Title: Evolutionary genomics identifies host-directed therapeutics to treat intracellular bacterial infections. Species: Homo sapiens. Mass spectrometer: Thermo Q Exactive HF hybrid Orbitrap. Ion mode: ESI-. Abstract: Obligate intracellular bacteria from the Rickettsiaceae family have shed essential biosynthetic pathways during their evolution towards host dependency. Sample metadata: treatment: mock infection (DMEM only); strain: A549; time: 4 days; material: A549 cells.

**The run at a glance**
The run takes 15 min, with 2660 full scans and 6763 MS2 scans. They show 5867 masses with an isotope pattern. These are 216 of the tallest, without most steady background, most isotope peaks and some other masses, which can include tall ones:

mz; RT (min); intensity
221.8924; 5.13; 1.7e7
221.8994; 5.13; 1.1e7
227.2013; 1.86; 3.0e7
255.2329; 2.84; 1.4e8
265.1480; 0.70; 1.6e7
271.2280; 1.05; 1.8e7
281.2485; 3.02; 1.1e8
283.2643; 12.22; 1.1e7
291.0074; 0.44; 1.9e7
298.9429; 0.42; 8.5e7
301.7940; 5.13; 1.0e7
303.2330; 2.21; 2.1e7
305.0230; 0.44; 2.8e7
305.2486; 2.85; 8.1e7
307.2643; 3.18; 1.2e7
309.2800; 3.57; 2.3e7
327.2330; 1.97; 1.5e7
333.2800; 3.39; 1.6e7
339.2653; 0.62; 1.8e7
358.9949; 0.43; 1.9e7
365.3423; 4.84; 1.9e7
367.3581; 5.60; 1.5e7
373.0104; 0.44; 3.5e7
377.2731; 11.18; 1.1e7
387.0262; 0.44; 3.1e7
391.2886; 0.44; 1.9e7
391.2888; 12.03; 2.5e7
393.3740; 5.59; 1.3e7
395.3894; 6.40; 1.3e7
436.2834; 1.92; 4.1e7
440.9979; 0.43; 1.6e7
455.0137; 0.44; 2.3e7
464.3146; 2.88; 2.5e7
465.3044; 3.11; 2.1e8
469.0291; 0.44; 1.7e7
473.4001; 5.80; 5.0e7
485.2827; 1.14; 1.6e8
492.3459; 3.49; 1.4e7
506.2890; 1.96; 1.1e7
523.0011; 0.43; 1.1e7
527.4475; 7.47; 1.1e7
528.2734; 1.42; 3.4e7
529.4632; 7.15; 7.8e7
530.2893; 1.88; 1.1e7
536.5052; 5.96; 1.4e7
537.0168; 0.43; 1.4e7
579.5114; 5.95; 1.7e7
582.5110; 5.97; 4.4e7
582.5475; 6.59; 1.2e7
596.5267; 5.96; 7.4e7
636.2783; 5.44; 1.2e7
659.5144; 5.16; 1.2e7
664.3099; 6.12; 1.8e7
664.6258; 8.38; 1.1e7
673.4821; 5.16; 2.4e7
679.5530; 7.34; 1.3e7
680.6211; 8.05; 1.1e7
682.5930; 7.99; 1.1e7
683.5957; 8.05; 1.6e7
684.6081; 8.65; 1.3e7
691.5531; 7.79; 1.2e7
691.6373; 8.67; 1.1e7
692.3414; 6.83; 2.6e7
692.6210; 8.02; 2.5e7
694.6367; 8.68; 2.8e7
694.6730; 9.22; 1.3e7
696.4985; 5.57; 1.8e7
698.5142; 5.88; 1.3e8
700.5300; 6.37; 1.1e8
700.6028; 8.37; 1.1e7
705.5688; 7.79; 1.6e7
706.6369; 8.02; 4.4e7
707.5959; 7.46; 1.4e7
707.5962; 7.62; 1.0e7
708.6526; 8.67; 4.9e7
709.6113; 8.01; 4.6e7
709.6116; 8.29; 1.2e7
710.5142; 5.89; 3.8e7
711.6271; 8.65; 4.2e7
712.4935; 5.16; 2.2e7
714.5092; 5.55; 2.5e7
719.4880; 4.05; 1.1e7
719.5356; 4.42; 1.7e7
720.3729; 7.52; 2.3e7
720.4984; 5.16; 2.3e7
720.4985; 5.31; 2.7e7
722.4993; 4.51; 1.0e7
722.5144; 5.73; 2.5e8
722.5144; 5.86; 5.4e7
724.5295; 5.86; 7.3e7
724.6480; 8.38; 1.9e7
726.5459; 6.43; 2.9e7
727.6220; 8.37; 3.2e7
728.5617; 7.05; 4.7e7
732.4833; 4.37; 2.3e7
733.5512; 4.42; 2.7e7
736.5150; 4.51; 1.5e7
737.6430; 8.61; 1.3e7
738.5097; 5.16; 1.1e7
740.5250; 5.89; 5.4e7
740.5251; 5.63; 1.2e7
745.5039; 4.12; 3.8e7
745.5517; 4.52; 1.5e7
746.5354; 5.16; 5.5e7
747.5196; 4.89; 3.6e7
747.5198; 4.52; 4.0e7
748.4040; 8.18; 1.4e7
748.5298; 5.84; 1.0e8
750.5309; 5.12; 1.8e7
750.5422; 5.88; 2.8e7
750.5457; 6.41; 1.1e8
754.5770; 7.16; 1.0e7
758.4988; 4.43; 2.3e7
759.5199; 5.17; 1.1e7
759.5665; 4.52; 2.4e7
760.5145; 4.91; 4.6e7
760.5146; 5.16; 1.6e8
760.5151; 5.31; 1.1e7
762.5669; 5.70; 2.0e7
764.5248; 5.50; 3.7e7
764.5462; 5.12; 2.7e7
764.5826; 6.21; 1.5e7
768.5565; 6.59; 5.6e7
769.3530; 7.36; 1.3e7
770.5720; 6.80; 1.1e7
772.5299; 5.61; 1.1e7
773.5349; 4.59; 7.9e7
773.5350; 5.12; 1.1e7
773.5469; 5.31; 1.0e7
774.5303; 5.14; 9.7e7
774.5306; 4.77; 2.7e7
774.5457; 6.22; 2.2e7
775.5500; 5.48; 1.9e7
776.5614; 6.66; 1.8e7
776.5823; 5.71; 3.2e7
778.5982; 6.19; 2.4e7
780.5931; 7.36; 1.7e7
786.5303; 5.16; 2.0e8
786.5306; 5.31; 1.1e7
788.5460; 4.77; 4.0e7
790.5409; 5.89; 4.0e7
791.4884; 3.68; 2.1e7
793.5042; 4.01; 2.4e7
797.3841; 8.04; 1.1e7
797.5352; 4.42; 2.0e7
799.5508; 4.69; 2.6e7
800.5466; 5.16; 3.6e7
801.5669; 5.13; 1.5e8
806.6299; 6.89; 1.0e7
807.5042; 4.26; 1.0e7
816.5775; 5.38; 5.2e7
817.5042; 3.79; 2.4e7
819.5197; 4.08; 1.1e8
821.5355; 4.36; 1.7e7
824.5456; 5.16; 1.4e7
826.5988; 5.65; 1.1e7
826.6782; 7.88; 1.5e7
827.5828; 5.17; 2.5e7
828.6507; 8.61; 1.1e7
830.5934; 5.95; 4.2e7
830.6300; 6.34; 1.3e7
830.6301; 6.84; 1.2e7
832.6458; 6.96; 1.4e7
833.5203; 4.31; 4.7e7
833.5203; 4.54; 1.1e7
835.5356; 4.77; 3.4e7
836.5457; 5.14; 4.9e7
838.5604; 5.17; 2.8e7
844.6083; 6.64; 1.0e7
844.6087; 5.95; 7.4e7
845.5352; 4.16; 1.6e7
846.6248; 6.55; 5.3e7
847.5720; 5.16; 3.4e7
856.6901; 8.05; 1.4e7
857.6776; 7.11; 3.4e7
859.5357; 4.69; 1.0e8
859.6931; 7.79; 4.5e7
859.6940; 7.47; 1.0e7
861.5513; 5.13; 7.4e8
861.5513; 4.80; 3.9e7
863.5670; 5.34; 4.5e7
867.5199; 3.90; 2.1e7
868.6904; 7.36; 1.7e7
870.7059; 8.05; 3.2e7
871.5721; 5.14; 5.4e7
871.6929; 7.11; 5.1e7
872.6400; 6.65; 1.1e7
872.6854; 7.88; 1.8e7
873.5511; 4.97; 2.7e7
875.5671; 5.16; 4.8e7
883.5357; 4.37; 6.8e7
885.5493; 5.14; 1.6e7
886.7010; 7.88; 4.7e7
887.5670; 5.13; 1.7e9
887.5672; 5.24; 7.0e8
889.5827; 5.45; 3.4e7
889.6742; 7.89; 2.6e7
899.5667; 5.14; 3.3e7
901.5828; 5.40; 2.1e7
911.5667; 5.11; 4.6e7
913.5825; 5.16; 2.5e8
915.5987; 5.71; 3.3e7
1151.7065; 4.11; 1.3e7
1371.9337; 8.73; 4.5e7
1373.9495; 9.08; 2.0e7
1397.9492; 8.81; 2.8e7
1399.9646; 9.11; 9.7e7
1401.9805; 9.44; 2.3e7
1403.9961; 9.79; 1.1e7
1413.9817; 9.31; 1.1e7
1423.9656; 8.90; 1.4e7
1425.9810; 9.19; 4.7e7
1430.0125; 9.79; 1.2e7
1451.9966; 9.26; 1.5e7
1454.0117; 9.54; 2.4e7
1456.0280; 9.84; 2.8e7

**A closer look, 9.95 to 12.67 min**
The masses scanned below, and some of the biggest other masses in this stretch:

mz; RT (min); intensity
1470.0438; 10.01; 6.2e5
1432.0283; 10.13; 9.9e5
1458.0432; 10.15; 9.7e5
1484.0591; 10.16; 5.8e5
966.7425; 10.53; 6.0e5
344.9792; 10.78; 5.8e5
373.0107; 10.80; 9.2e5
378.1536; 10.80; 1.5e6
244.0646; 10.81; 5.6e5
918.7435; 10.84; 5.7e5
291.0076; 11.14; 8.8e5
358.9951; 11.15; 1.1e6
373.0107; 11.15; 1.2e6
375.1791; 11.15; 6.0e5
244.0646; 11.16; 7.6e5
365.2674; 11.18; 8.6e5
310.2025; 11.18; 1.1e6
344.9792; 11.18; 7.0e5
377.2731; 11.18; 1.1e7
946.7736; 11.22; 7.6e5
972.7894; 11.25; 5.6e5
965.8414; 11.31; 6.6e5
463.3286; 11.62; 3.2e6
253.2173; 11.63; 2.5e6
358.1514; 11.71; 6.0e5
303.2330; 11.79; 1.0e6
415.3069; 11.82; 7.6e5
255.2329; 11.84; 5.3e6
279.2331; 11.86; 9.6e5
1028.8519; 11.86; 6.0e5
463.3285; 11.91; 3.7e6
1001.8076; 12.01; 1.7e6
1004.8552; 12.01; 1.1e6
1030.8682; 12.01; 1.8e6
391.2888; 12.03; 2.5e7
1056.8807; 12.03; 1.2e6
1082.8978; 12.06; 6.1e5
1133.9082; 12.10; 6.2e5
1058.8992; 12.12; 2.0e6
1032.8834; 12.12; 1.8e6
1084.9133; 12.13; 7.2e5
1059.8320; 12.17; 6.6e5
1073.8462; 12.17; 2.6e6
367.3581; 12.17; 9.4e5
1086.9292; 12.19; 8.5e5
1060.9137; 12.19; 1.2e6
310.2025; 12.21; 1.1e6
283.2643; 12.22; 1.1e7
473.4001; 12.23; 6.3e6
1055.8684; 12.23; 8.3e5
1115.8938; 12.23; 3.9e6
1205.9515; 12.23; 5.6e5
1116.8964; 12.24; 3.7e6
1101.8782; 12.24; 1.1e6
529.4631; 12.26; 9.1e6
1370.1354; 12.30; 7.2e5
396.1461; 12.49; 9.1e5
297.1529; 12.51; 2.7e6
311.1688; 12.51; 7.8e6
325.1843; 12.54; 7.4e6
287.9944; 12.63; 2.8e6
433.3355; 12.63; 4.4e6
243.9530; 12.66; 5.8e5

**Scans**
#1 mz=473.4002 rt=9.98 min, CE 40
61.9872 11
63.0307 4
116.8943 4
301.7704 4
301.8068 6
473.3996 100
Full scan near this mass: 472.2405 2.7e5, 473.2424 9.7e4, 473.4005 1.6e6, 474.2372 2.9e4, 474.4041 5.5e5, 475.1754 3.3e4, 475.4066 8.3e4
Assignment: Tentative composition C31H53O3-. A better scan would help confirm this.

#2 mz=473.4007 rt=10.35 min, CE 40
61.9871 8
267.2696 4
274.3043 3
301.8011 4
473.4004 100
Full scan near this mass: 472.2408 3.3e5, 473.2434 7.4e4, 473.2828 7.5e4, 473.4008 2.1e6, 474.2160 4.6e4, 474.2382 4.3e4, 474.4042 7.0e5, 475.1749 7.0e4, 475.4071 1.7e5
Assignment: Tentative composition C31H53O3-.

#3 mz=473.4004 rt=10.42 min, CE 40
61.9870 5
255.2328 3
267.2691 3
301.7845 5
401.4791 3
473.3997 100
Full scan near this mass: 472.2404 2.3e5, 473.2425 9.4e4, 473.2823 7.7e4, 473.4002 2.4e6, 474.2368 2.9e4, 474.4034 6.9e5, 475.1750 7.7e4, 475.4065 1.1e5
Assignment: Tentative composition C31H53O3-.

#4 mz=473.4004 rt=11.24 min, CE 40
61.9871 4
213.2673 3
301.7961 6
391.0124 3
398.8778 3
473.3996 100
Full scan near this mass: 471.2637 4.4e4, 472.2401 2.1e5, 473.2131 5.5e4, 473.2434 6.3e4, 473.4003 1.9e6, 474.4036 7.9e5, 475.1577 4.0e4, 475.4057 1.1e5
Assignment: Tentative composition C31H53O3-. A better scan would help confirm this.

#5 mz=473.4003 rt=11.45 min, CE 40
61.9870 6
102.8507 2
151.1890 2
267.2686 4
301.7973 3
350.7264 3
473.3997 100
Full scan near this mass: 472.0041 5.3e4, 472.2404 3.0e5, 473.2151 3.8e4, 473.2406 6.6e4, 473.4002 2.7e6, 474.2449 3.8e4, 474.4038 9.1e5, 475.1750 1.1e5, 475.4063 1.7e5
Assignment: Tentative composition C31H53O3-. A better scan would help confirm this.

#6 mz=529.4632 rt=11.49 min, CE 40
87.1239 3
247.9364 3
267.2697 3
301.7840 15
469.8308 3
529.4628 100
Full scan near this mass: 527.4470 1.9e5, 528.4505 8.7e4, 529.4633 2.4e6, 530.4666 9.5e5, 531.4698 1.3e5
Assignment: Tentative composition C35H61O3-.

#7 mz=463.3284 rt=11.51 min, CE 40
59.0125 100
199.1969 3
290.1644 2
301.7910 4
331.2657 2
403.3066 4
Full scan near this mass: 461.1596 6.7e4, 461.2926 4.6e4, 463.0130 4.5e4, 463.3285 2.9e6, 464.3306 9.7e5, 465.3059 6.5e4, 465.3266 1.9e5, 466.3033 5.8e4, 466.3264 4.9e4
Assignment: Tentative composition C24H47O8-. A better scan would help confirm this.

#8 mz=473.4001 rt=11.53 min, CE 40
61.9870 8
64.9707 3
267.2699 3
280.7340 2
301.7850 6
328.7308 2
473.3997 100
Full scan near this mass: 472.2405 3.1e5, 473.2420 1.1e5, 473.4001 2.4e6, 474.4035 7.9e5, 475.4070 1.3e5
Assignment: Tentative composition C31H53O3-. A better scan would help confirm this.

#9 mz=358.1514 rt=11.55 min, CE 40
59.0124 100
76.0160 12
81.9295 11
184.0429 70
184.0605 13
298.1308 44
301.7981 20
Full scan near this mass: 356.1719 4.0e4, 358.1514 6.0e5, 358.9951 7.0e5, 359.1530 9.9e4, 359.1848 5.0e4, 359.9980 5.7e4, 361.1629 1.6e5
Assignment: Tentative composition C16H24NO8-.

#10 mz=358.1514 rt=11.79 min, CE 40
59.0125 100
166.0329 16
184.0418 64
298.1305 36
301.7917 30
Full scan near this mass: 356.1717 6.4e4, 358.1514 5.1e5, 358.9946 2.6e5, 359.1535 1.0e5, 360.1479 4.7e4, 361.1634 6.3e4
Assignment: Reads as metal adduct ion.

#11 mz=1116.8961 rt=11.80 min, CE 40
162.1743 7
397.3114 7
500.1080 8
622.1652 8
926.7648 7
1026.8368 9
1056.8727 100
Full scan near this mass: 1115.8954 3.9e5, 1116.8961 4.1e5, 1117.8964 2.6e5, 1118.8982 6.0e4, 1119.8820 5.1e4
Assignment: Tentatively the lipid PE O-60:6 (C65H120NO7P, [M+CH3COO]-).
Fragment ions:
  1056.8727 C65H119NO7P- (C2H4O2 lost)
  397.3114 C27H41O2-

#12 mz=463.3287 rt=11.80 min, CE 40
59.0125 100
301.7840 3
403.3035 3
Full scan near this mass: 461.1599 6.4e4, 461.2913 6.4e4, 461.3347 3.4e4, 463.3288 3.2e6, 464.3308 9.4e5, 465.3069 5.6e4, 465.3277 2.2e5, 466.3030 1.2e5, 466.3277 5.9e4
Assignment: Tentative composition C24H47O8-. A better scan would help confirm this.

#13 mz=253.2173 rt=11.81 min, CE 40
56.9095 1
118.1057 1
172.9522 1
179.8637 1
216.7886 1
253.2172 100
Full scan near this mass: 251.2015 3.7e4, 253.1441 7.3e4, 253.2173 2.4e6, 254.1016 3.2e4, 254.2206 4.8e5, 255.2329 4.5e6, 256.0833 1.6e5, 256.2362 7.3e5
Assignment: The ion is C16H29O2-. A better scan would help confirm this.

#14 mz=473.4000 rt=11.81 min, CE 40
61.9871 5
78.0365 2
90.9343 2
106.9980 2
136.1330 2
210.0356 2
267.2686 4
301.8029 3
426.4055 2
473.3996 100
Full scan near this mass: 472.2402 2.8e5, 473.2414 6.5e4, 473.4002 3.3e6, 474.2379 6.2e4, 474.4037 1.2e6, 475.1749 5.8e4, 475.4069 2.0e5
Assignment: Tentative composition C31H53O3-. A better scan would help confirm this.

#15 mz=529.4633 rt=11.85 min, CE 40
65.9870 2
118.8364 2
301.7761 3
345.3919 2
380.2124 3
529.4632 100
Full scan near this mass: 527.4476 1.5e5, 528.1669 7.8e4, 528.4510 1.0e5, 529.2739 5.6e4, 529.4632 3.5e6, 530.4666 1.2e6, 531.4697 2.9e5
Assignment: Tentative composition C35H61O3-. A better scan would help confirm this.

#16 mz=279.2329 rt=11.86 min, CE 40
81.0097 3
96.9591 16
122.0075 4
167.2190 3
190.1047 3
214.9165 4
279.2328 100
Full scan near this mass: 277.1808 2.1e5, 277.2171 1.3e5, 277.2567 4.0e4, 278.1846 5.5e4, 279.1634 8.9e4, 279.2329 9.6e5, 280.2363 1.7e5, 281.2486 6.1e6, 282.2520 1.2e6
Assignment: The ion is C18H31O2-. A better scan would help confirm this.

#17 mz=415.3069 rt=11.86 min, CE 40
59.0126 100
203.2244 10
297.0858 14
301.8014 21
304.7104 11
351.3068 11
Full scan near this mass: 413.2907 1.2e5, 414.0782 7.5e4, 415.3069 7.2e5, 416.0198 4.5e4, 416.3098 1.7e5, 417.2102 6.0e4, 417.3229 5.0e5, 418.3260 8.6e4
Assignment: Tentative composition C23H43O6-.

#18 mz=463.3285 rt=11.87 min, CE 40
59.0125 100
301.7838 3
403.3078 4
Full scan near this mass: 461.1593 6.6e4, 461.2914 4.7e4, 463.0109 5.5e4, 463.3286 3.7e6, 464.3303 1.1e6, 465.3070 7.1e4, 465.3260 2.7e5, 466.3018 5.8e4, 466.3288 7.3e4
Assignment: Tentative composition C24H47O8-. A better scan would help confirm this.

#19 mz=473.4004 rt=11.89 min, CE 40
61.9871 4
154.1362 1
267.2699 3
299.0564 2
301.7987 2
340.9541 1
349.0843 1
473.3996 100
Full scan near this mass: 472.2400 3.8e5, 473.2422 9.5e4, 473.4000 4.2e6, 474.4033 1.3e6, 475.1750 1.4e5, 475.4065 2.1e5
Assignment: Tentative composition C31H53O3-. A better scan would help confirm this.

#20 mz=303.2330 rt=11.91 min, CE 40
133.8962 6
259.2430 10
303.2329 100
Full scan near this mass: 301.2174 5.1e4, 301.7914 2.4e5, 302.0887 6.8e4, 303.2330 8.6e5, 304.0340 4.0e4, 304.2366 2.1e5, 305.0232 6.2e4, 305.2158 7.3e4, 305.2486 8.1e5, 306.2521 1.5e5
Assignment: C20H31O2-; most likely C20H32O2 as [M-H]-. No structure assigned. A better scan would help confirm this.
Fragment ions:
  303.2329 C20H31O2- precursor
  259.2430 C19H31- (CO2 lost)

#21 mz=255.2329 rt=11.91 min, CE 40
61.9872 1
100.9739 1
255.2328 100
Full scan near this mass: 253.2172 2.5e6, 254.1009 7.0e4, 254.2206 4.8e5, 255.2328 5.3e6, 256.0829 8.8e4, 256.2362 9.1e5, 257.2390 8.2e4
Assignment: Tentative composition C16H31O2-. A better scan would help confirm this.

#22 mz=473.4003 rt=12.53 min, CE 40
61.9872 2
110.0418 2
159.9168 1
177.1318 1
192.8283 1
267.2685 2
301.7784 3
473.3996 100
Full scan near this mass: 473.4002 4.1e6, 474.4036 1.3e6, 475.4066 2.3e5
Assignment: The ion is C31H53O3-. A better scan would help confirm this.

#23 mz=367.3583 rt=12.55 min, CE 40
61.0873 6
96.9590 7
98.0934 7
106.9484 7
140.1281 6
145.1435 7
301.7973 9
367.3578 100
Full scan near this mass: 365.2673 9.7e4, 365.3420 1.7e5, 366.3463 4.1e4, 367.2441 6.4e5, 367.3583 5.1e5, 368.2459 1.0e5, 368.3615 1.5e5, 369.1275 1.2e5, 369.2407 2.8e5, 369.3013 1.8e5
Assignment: Tentative composition C24H47O2-. A better scan would help confirm this. The spectrum may be mixed.

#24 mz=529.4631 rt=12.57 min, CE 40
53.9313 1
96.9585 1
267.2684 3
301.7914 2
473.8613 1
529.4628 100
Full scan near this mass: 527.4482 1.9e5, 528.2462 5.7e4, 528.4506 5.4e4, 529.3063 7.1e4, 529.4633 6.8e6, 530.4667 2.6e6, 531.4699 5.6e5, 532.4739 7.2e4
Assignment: Tentative composition C35H61O3-.

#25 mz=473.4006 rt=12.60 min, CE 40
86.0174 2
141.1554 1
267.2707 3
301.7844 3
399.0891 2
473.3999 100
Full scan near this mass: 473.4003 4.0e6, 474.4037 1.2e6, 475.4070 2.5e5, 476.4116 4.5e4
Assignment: Tentative composition C31H53O3-.

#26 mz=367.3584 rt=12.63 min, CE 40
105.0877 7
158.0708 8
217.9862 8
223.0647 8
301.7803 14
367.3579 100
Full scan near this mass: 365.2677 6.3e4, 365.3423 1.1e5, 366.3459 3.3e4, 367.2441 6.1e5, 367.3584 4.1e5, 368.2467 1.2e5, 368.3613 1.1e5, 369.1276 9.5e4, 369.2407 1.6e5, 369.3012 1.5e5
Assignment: Tentative composition C24H47O2-. The spectrum may be mixed.

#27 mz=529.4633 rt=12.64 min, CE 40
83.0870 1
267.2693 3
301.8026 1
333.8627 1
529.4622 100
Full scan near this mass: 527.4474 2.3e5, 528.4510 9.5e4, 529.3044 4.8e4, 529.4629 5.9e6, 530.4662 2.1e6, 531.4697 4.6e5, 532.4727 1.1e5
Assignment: Tentative composition C35H61O3-.
Fragment ions:
  529.4622 C35H61O3- precursor
  267.2693 C18H35O-
  83.0870 C6H11-

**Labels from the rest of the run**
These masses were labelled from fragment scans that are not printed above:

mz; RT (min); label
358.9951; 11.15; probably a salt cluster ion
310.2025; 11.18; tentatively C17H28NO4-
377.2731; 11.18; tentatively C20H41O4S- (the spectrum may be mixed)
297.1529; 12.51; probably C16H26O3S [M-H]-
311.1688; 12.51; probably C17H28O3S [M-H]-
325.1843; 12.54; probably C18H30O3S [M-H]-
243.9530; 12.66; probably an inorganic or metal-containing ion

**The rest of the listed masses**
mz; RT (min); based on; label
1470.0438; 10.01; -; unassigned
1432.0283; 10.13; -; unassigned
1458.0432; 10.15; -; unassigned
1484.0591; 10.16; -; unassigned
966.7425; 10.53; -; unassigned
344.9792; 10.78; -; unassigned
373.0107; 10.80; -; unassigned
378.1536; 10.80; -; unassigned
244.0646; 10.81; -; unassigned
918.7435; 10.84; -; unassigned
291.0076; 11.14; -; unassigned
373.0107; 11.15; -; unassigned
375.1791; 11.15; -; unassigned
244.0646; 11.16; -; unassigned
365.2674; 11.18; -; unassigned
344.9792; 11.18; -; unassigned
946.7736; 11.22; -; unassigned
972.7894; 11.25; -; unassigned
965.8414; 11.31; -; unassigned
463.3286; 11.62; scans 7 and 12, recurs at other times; tentatively C24H47O8- (perhaps background, or a peak's tail)
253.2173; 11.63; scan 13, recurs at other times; probably C16H29O2- (perhaps background, or a peak's tail)
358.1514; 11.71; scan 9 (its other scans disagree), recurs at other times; tentatively C16H24NO8- (perhaps background, or a peak's tail)
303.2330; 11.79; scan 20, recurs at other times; probably C20H32O2 [M-H]- (perhaps background, or a peak's tail)
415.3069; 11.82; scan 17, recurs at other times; tentatively C23H43O6- (perhaps background, or a peak's tail)
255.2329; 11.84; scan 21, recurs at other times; tentatively C16H31O2- (perhaps background, or a peak's tail)
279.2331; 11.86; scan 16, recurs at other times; probably C18H31O2- (perhaps background, or a peak's tail)
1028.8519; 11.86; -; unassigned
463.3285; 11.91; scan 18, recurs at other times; tentatively C24H47O8- (perhaps background, or a peak's tail)
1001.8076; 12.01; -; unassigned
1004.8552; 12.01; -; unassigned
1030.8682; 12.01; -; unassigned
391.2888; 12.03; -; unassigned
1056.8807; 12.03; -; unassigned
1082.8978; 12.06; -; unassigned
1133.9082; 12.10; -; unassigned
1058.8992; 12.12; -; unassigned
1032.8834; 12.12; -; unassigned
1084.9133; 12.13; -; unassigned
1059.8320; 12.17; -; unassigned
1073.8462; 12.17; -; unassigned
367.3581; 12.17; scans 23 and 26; tentatively C24H47O2- (the spectrum may be mixed)
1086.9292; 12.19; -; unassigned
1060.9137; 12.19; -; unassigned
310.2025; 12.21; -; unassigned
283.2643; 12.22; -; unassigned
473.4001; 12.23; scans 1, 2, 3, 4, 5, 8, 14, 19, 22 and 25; tentatively C31H53O3-
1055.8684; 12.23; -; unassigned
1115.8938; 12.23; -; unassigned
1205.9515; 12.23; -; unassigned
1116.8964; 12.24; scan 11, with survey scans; probably an isotope peak of 1115.8938, and not the ion that its scan alone suggests
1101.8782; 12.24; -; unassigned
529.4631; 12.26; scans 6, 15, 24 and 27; tentatively C35H61O3-
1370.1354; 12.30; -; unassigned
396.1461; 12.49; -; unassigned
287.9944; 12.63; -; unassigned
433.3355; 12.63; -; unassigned